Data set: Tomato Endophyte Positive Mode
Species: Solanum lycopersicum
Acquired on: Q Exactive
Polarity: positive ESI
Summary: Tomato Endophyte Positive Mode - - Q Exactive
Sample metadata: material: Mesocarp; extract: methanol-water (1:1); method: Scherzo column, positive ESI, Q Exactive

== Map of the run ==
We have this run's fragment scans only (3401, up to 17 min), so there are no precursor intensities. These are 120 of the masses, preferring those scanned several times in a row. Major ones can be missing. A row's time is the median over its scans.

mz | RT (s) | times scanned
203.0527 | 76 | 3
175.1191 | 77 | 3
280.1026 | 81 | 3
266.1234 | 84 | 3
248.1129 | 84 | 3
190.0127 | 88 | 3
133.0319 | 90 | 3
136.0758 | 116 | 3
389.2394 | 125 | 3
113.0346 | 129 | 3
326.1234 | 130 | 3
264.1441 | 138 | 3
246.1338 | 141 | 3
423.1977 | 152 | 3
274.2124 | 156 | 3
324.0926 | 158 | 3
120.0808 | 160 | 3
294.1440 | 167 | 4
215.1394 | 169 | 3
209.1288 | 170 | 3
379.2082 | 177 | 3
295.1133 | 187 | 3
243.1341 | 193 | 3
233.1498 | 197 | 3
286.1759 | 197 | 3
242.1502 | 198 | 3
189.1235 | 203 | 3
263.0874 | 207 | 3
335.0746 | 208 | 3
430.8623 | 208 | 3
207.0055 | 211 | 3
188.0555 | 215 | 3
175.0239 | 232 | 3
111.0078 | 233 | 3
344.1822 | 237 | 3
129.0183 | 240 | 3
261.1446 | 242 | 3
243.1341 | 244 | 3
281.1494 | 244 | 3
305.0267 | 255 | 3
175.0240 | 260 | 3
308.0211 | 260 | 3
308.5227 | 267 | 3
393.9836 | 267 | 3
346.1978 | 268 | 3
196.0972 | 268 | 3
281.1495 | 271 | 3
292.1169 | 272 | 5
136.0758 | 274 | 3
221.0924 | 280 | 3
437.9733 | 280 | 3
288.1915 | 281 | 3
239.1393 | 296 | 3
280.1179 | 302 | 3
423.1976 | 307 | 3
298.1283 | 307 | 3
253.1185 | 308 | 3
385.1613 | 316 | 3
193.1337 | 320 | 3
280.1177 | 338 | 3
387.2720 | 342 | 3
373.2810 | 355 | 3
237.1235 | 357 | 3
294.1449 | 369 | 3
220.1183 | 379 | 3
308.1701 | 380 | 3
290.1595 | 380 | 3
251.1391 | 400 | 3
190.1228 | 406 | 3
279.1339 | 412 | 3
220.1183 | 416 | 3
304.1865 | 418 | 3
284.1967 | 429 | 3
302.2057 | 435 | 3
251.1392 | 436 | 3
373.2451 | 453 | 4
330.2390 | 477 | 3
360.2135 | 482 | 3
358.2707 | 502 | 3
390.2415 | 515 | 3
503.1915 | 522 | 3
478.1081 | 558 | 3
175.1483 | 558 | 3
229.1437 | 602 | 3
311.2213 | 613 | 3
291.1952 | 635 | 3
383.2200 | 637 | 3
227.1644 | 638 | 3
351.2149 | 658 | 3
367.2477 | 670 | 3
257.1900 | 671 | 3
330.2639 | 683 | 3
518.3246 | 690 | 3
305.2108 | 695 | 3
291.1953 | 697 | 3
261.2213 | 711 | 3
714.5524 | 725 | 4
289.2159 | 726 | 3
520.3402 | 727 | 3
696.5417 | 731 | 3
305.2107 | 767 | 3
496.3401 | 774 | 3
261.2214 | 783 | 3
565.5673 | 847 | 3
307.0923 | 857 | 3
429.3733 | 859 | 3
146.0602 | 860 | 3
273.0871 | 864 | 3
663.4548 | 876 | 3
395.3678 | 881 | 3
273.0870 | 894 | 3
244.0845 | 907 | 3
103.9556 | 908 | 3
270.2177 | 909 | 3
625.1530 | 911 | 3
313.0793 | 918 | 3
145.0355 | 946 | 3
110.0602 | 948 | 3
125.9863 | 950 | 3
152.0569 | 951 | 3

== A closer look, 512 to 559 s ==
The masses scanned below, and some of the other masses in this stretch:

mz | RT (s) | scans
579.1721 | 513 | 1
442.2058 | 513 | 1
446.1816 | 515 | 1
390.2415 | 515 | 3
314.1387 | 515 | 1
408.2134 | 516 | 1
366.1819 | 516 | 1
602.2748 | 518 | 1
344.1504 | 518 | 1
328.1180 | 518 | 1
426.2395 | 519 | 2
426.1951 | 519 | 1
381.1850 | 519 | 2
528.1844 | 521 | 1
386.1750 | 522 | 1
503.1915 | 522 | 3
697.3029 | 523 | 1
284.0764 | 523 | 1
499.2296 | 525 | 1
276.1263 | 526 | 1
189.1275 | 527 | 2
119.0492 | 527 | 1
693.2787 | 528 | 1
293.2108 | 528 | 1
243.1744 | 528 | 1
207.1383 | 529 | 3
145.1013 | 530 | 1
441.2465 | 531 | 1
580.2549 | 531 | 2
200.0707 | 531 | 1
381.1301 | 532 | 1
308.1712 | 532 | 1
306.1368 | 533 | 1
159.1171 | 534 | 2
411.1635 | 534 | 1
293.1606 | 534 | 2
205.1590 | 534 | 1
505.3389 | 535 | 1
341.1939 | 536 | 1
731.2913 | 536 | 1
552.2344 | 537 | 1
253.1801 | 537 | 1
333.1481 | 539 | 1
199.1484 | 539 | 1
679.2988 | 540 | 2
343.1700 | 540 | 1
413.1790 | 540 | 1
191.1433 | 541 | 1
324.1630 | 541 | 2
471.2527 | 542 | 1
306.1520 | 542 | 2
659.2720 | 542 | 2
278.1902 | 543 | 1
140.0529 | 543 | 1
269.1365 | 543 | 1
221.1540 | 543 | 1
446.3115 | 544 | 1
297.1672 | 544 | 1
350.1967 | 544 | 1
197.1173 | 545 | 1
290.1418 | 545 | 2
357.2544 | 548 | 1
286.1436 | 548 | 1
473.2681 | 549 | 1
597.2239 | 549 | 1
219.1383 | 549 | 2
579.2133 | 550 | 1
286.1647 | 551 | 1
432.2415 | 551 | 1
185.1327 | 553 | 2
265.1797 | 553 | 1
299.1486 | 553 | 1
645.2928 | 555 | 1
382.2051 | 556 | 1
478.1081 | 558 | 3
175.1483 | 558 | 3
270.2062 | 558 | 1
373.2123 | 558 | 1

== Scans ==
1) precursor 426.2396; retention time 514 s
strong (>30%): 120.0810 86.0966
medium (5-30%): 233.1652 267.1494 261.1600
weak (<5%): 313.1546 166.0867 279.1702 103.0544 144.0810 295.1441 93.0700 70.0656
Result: C24H32N3O4+; most likely C24H31N3O4 as [M+H]+. No structure assigned. Likely class: Polypeptides.
Candidates for C24H31N3O4 [M+H]+, with the chance of each: Phe-Leu-Phe, CC(C)CC(NC(=O)C(N)Cc1ccccc1)C(=O)NC(Cc1ccccc1)C(=O)O, p=25%; Leu-Phe-Phe, CC(C)CC(N)C(=O)NC(Cc1ccccc1)C(=O)NC(Cc1ccccc1)C(=O)O, p=14%; Phe-Phe-Leu, CC(C)CC(NC(=O)C(Cc1ccccc1)NC(=O)C(N)Cc1ccccc1)C(=O)O, p=4%; Phe-Ile-Phe, CCC(C)C(NC(=O)C(N)Cc1ccccc1)C(=O)NC(Cc1ccccc1)C(=O)O, p=3%; none of these, p=54%
Fragment ions: 86.0966 C5H12N+; 120.0810 C8H10N+; 233.1652 C14H21N2O+; 261.1600 C15H21N2O2+; 267.1494 C17H19N2O+

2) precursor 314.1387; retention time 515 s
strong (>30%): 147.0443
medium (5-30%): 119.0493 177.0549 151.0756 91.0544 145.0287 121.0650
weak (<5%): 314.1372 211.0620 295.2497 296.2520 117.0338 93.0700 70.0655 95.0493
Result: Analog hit: N-trans-Feruloyloctopamine | COc1cc(C=CC(=O)NCC(O)c2ccc(O)cc2)ccc1O | [M+H-H2O]+ | delta +2.0157 | +H2. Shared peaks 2, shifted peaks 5. Ion formula C18H20NO4+. Most simply two more hydrogens (a reduced form), position undetermined. The formula is firmer than the structure.
Fragment ions: 91.0544 C7H7+; 93.0700 C7H9+; 95.0493 C6H7O+; 117.0338 C8H5O+; 119.0493 C8H7O+; 145.0287 C9H5O2+; 147.0443 C9H7O2+; 151.0756 C9H11O2+; 177.0549 C10H9O3+; 314.1372 C18H20NO4+ precursor

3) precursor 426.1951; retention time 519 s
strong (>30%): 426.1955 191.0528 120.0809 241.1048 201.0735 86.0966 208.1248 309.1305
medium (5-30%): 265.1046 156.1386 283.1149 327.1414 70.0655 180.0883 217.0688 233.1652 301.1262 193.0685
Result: By mass alone: 156.1386 C9H18NO+, 120.0809 C8H10N+, 86.0966 C5H12N+, 70.0655 C4H8N+. No confident formula. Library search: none.

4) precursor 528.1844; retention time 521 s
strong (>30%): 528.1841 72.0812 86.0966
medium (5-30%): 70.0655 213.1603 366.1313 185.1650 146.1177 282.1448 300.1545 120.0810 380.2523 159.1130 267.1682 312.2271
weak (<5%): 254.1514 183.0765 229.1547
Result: C25H31NNaO10+; most likely C25H31NO10 as [M+Na]+. No structure assigned. Likely class: Organooxygen compounds. This ion alone may not settle the call.
Fragment ions: 70.0655 C4H8N+; 72.0812 C4H10N+; 86.0966 C5H12N+; 120.0810 C8H10N+; 146.1177 C7H16NO2+; 254.1514 C15H21NNaO+; 366.1313 C19H21NNaO5+; 528.1841 C25H31NNaO10+ precursor

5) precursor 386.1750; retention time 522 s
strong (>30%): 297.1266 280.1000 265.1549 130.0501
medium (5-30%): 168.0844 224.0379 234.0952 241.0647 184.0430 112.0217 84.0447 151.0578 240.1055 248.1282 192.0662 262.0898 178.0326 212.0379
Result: Formula candidates: C17H28N3O5S+ 0.51. Top candidate: [M+H]+ of C17H27N3O5S. If C17H28N3O5S+: fragments: 297.1266 C14H21N2O3S+, 280.1000 C14H18NO3S+, 265.1549 C14H21N2O3+, 262.0898 C14H16NO2S+, 248.1282 C14H18NO3+, 241.0647 C10H13N2O3S+, 240.1055 C12H18NO2S+, 234.0952 C13H16NOS+, 224.0379 C10H10NO3S+, 212.0379 C9H10NO3S+, 192.0662 C10H10NO3+, 184.0430 C8H10NO2S+, 178.0326 C9H8NOS+, 168.0844 C9H14NS+, 151.0578 C9H11S+, 130.0501 C5H8NO3+, 112.0217 C5H6NS+, 84.0447 C4H6NO+. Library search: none.

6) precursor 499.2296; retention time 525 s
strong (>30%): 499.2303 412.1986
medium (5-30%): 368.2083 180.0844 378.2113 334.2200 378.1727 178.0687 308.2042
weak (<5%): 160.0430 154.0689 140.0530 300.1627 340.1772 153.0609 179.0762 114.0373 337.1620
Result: Formula candidates: C24H39N2O5S2+ 0.59. If C24H39N2O5S2+: assigned ions: 412.1986 C21H34NO3S2+, 378.2113 C21H32NO3S+, 378.1727 C20H28NO4S+, 368.2083 C20H34NOS2+, 340.1772 C18H30NOS2+, 334.2200 C20H32NOS+, 308.2042 C18H30NOS+, 300.1627 C15H26NO3S+, 180.0844 C10H14NS+, 178.0687 C10H12NS+, 160.0430 C6H10NO2S+, 154.0689 C8H12NS+, 140.0530 C7H10NS+, 114.0373 C5H8NS+. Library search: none.

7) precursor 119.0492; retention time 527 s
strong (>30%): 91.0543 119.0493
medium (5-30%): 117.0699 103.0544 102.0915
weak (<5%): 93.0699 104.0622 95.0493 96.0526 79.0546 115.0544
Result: The ion is C8H7O+.
Fragment ions: 91.0543 C7H7+; 119.0493 C8H7O+ precursor

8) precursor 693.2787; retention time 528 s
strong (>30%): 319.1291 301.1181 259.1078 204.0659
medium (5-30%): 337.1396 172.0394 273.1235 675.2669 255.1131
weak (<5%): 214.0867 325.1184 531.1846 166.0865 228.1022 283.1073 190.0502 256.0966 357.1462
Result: C35H41N4O11+; most likely C35H40N4O11 as [M+H]+. No structure assigned.
Fragment ions: 172.0394 C10H6NO2+; 204.0659 C11H10NO3+; 214.0867 C13H12NO2+; 255.1131 C15H15N2O2+; 259.1078 C14H15N2O3+; 273.1235 C15H17N2O3+; 301.1181 C16H17N2O4+; 319.1291 C16H19N2O5+; 325.1184 C18H17N2O4+; 337.1396 C16H21N2O6+; 675.2669 C35H39N4O10+

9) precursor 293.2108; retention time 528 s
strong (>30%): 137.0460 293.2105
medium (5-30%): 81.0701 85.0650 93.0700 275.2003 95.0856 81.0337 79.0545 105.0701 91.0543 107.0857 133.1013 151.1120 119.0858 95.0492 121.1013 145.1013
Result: The ion is C18H29O3+.

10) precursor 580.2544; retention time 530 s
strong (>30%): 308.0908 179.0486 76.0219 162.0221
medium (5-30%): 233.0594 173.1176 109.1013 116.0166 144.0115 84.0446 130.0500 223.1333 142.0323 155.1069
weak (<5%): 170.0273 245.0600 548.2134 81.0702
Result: By mass alone: 173.1176 C9H17O3+, 155.1069 C9H15O2+, 130.0500 C5H8NO3+, 109.1013 C8H13+, 84.0446 C4H6NO+. No confident formula. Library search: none.

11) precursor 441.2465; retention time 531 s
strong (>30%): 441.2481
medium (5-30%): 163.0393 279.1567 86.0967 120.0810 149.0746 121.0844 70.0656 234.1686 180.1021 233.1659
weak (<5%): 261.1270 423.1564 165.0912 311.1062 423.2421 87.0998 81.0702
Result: By mass alone: 120.0810 C8H10N+, 86.0967 C5H12N+, 81.0702 C6H9+, 70.0656 C4H8N+. No confident formula. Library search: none.

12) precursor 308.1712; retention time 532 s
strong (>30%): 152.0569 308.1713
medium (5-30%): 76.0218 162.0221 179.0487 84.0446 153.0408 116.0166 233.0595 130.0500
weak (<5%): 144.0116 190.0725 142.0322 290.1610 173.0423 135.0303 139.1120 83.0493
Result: Best ion formula, uncertain: C13H26NO7+. The call may need more than this one scan. Some main peaks are unassigned, so the spectrum may be mixed.

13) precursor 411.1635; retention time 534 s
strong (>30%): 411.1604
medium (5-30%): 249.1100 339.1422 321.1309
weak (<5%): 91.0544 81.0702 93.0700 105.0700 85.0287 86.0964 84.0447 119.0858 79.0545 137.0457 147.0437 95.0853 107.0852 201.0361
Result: Losses from the precursor: C6H10O5 to 249.1100. By mass alone: 119.0858 C9H11+, 107.0852 C8H11+, 105.0700 C8H9+, 95.0853 C7H11+, 93.0700 C7H9+, 91.0544 C7H7+, 86.0964 C5H12N+, 85.0287 C4H5O2+, 84.0447 C4H6NO+, 81.0702 C6H9+, 79.0545 C6H7+. No confident formula. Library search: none.

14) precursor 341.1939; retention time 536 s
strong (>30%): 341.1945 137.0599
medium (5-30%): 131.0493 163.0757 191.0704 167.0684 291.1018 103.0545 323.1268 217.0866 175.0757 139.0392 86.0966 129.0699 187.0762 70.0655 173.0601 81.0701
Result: By mass alone: 139.0392 C7H7O3+, 129.0699 C10H9+, 103.0545 C8H7+, 86.0966 C5H12N+, 81.0701 C6H9+, 70.0655 C4H8N+. No confident formula. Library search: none.

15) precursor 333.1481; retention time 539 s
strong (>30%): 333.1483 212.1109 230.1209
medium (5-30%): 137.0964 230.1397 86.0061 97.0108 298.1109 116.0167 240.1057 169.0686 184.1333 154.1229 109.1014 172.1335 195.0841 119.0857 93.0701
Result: C14H25N2O5S+; most likely C14H24N2O5S as [M+H]+. No structure assigned. Likely class: Carboxylic acids and derivatives.
Candidates for C14H24N2O5S [M+H]+, with the chance of each: O=C(O)CCCCCCCC1NC(C(=O)NCC(=O)O)CS1 (in silico), p=17%; none of these, p=83%
Fragment ions: 86.0061 C3H4NS+; 93.0701 C7H9+; 97.0108 C5H5S+; 109.1014 C8H13+; 116.0167 C4H6NOS+; 119.0857 C9H11+; 137.0964 C9H13O+; 154.1229 C9H16NO+; 169.0686 C9H13OS+; 172.1335 C9H18NO2+; 184.1333 C10H18NO2+; 195.0841 C11H15OS+; 212.1109 C11H18NOS+; 230.1209 C11H20NO2S+; 230.1397 C11H20NO4+; 240.1057 C12H18NO2S+; 298.1109 C14H20NO4S+; 333.1483 C14H25N2O5S+ precursor

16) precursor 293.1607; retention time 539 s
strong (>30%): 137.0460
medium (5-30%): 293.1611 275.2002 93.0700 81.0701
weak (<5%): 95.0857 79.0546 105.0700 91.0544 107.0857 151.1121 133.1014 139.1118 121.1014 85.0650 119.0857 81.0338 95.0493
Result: Formula candidates: C14H21N4O3+ 0.71; C14H29O2S2+ 0.09. Top candidate: [M+H]+ of C14H20N4O3. If C14H21N4O3+: assigned product ions: 137.0460 C5H5N4O+, 95.0857 C7H11+, 93.0700 C7H9+, 81.0701 C6H9+. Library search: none.

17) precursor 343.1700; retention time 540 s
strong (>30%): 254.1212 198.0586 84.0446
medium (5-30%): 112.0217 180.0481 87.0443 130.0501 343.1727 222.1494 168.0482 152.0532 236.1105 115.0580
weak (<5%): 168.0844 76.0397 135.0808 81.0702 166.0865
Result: By mass alone: 130.0501 C5H8NO3+, 87.0443 C4H7O2+, 84.0446 C4H6NO+. Formula candidates: C16H27N2O4S+ 0.08. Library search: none.

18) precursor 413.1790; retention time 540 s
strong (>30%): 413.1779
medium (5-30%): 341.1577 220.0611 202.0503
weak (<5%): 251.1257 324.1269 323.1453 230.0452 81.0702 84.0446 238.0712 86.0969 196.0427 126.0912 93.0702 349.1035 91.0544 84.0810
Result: Losses from the precursor: C6H10O5 to 251.1257. By mass alone: 93.0702 C7H9+, 91.0544 C7H7+, 86.0969 C5H12N+, 84.0810 C5H10N+, 84.0446 C4H6NO+, 81.0702 C6H9+. No confident formula. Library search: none.

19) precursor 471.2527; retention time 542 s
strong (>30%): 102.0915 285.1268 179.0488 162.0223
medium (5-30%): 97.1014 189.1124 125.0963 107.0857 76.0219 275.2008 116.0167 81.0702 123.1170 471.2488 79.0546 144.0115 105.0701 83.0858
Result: Best ion formula, uncertain: C23H39N2O6S+.
Fragment ions: 76.0219 C2H6NS+; 79.0546 C6H7+; 81.0702 C6H9+; 83.0858 C6H11+; 97.1014 C7H13+; 102.0915 C5H12NO+; 105.0701 C8H9+; 107.0857 C8H11+; 116.0167 C4H6NOS+; 123.1170 C9H15+; 125.0963 C8H13O+; 144.0115 C5H6NO2S+; 162.0223 C5H8NO3S+; 189.1124 C9H17O4+; 275.2008 C18H27O2+; 285.1268 C13H21N2O3S+; 471.2488 C23H39N2O6S+ precursor

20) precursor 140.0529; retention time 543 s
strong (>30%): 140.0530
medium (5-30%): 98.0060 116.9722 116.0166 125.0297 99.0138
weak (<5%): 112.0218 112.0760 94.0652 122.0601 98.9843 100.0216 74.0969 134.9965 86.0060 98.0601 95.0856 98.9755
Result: Best ion formula, uncertain: C7H10NS+.
Candidates for C7H11NOS [M+H-H2O]+, with the chance of each: 1-(1,3-thiazol-2-yl)butan-1-ol, CCCC(O)c1nccs1, p=24%; 2-methyl-1-(1,3-thiazol-2-yl)propan-1-ol, CC(C)C(O)c1nccs1, p=3%; none of these, p=73%
Fragment ions: 86.0060 C3H4NS+; 94.0652 C6H8N+; 98.0060 C4H4NS+; 100.0216 C4H6NS+; 112.0218 C5H6NS+; 125.0297 C6H7NS+•; 140.0530 C7H10NS+ precursor

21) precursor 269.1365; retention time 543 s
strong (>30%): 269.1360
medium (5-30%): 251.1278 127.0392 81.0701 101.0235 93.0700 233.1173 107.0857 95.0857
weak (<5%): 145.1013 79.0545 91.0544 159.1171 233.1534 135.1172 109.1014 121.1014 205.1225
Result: By mass alone: 159.1171 C12H15+, 145.1013 C11H13+, 121.1014 C9H13+, 109.1014 C8H13+, 107.0857 C8H11+, 101.0235 C4H5O3+, 95.0857 C7H11+, 93.0700 C7H9+, 91.0544 C7H7+, 81.0701 C6H9+, 79.0545 C6H7+. No confident formula. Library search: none.

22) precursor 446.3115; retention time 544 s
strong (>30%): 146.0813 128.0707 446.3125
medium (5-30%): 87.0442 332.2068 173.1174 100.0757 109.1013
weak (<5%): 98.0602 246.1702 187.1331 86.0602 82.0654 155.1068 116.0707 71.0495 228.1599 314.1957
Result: Best ion formula, uncertain: C23H44NO7+.
Fragment ions: 87.0442 C4H7O2+; 98.0602 C5H8NO+; 100.0757 C5H10NO+; 109.1013 C8H13+; 128.0707 C6H10NO2+; 146.0813 C6H12NO3+; 173.1174 C9H17O3+; 246.1702 C12H24NO4+; 332.2068 C16H30NO6+; 446.3125 C23H44NO7+ precursor

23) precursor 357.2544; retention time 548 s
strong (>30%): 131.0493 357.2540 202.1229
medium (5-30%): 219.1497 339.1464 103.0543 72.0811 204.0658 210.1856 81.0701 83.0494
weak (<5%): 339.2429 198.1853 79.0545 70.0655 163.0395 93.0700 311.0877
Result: Best ion formula, uncertain: C22H33N2O2+.
Fragment ions: 70.0655 C4H8N+; 72.0811 C4H10N+; 79.0545 C6H7+; 81.0701 C6H9+; 83.0494 C5H7O+; 103.0543 C8H7+; 131.0493 C9H7O+; 198.1853 C12H24NO+; 202.1229 C13H16NO+; 210.1856 C13H24NO+; 219.1497 C13H19N2O+; 339.2429 C22H31N2O+; 357.2540 C22H33N2O2+ precursor

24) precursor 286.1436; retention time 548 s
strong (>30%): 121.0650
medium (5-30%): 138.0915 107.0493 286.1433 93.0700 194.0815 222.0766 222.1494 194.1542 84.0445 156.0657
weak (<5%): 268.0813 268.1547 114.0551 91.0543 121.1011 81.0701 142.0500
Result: Tentatively 3-(4-hydroxyphenyl)-N-[2-(4-hydroxyphenyl)ethyl]propanamide, O=C(CCc1ccc(O)cc1)NCCc1ccc(O)cc1 (C17H19NO3, [M+H]+). Likely class: Phenols.
Candidates for C17H19NO3 [M+H]+, with the chance of each: 3-(4-hydroxyphenyl)-N-[2-(4-hydroxyphenyl)ethyl]propanamide, O=C(CCc1ccc(O)cc1)NCCc1ccc(O)cc1, p=69%; none of these, p=31%
Fragment ions: 84.0445 C4H6NO+; 93.0700 C7H9+; 107.0493 C7H7O+; 121.0650 C8H9O+; 138.0915 C8H12NO+; 156.0657 C7H10NO3+; 194.0815 C10H12NO3+; 286.1433 C17H20NO3+ precursor

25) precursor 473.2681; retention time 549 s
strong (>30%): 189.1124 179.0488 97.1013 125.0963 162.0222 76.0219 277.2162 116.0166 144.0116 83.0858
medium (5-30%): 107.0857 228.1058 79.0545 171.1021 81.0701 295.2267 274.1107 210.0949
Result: Formula candidates: C23H41N2O6S+ 0.64. If C23H41N2O6S+: fragment formulas: 295.2267 C18H31O3+, 277.2162 C18H29O2+, 274.1107 C12H20NO4S+, 228.1058 C11H18NO2S+, 210.0949 C11H16NOS+, 189.1124 C9H17O4+, 171.1021 C9H15O3+, 162.0222 C5H8NO3S+, 144.0116 C5H6NO2S+, 125.0963 C8H13O+, 116.0166 C4H6NOS+, 107.0857 C8H11+, 97.1013 C7H13+, 83.0858 C6H11+, 81.0701 C6H9+, 79.0545 C6H7+, 76.0219 C2H6NS+. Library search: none.

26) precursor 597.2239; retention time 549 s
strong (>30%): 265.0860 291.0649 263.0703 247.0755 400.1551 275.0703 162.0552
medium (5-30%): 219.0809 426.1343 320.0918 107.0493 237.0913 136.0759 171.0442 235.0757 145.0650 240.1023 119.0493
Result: By mass alone: 136.0759 C8H10NO+, 107.0493 C7H7O+. Formula candidates: C34H33N2O8+ 0.21. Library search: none.

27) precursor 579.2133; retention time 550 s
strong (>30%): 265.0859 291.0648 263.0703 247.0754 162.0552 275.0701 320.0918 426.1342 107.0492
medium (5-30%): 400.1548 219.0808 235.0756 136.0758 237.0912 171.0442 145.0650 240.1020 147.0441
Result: Formula candidates: C34H31N2O7+ 0.52. Top candidate: [M+H]+ of C34H30N2O7. If C34H31N2O7+: fragment formulas: 426.1342 C26H20NO5+, 400.1548 C25H22NO4+, 320.0918 C19H14NO4+, 291.0648 C18H11O4+, 275.0701 C18H11O3+, 265.0859 C17H13O3+, 263.0703 C17H11O3+, 247.0754 C17H11O2+, 240.1020 C15H14NO2+, 237.0912 C16H13O2+, 235.0756 C16H11O2+, 219.0808 C16H11O+, 171.0442 C11H7O2+, 162.0552 C9H8NO2+, 147.0441 C9H7O2+, 145.0650 C10H9O+, 136.0758 C8H10NO+, 107.0492 C7H7O+. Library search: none.

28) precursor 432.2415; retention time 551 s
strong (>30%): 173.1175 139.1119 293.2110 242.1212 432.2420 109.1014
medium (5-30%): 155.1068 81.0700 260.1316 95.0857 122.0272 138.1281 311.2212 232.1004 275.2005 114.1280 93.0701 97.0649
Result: Best ion formula, uncertain: C21H38NO6S+. A better scan would help confirm this.
Fragment ions: 81.0700 C6H9+; 93.0701 C7H9+; 95.0857 C7H11+; 97.0649 C6H9O+; 109.1014 C8H13+; 114.1280 C7H16N+; 122.0272 C3H8NO2S+; 138.1281 C9H16N+; 139.1119 C9H15O+; 155.1068 C9H15O2+; 173.1175 C9H17O3+; 232.1004 C10H18NO3S+; 242.1212 C12H20NO2S+; 260.1316 C12H22NO3S+; 275.2005 C18H27O2+; 293.2110 C18H29O3+; 311.2212 C18H31O4+; 432.2420 C21H38NO6S+ precursor

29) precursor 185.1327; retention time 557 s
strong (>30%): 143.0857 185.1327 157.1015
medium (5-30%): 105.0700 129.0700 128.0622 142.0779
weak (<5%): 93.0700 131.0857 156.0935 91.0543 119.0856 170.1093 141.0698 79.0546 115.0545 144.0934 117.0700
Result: The ion is C14H17+.
Fragment ions: 93.0700 C7H9+; 105.0700 C8H9+; 128.0622 C10H8+•; 129.0700 C10H9+; 143.0857 C11H11+; 157.1015 C12H13+; 185.1327 C14H17+ precursor

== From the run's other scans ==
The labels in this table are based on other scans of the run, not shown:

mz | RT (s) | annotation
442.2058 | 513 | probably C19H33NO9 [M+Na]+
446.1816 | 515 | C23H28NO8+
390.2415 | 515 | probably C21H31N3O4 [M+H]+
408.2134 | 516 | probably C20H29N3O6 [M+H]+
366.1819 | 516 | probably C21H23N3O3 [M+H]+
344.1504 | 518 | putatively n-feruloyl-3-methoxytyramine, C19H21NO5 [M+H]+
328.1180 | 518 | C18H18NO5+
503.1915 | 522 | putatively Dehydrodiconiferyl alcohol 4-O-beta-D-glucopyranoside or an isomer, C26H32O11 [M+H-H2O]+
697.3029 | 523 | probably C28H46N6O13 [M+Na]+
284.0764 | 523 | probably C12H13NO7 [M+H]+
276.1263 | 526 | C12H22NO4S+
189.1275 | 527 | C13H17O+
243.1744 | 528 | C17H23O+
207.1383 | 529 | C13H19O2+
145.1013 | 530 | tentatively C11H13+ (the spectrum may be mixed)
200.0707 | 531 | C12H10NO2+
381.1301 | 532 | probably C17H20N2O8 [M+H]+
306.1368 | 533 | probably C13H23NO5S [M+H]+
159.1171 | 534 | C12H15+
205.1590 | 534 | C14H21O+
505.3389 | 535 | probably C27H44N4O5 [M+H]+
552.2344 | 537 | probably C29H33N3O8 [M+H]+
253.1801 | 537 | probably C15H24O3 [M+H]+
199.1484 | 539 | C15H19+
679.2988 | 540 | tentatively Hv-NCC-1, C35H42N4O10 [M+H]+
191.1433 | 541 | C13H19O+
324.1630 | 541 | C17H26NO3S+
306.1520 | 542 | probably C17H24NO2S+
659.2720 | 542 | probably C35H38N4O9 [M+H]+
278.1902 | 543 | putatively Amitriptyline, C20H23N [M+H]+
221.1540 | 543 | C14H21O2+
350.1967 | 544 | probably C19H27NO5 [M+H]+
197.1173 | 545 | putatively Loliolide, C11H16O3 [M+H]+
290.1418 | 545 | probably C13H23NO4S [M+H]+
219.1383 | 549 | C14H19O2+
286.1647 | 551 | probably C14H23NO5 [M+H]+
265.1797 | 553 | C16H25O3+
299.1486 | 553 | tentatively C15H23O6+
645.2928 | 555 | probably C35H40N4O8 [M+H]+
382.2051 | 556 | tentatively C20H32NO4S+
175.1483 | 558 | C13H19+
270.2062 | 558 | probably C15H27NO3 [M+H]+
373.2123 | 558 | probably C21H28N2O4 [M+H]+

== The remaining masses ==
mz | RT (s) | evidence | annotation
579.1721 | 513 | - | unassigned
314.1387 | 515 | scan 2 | C18H20NO4+
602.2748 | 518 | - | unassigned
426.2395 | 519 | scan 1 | probably C24H31N3O4 [M+H]+
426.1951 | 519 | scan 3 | unassigned
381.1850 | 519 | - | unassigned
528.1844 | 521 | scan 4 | probably C25H31NO10 [M+Na]+
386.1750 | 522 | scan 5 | unassigned
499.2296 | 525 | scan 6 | unassigned
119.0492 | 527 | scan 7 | C8H7O+
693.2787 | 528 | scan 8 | probably C35H40N4O11 [M+H]+
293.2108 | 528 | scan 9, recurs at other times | probably C18H29O3+ (perhaps background, or a peak's tail)
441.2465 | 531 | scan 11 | unassigned
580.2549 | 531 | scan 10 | unassigned
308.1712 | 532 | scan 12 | tentatively C13H26NO7+ (the spectrum may be mixed)
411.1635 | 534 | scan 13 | unassigned
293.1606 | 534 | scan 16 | unassigned
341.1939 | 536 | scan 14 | unassigned
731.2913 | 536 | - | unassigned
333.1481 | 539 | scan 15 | probably C14H24N2O5S [M+H]+
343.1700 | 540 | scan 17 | unassigned
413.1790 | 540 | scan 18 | unassigned
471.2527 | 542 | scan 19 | tentatively C23H39N2O6S+
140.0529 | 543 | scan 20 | tentatively C7H10NS+
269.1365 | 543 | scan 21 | unassigned
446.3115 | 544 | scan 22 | tentatively C23H44NO7+
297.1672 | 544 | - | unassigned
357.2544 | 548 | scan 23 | tentatively C22H33N2O2+
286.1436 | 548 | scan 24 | tentatively 3-(4-hydroxyphenyl)-N-[2-(4-hydroxyphenyl)ethyl]propanamide, C17H19NO3 [M+H]+
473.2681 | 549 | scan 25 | unassigned
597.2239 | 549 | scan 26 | unassigned
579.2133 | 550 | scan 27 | unassigned
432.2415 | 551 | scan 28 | tentatively C21H38NO6S+
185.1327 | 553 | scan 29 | C14H17+
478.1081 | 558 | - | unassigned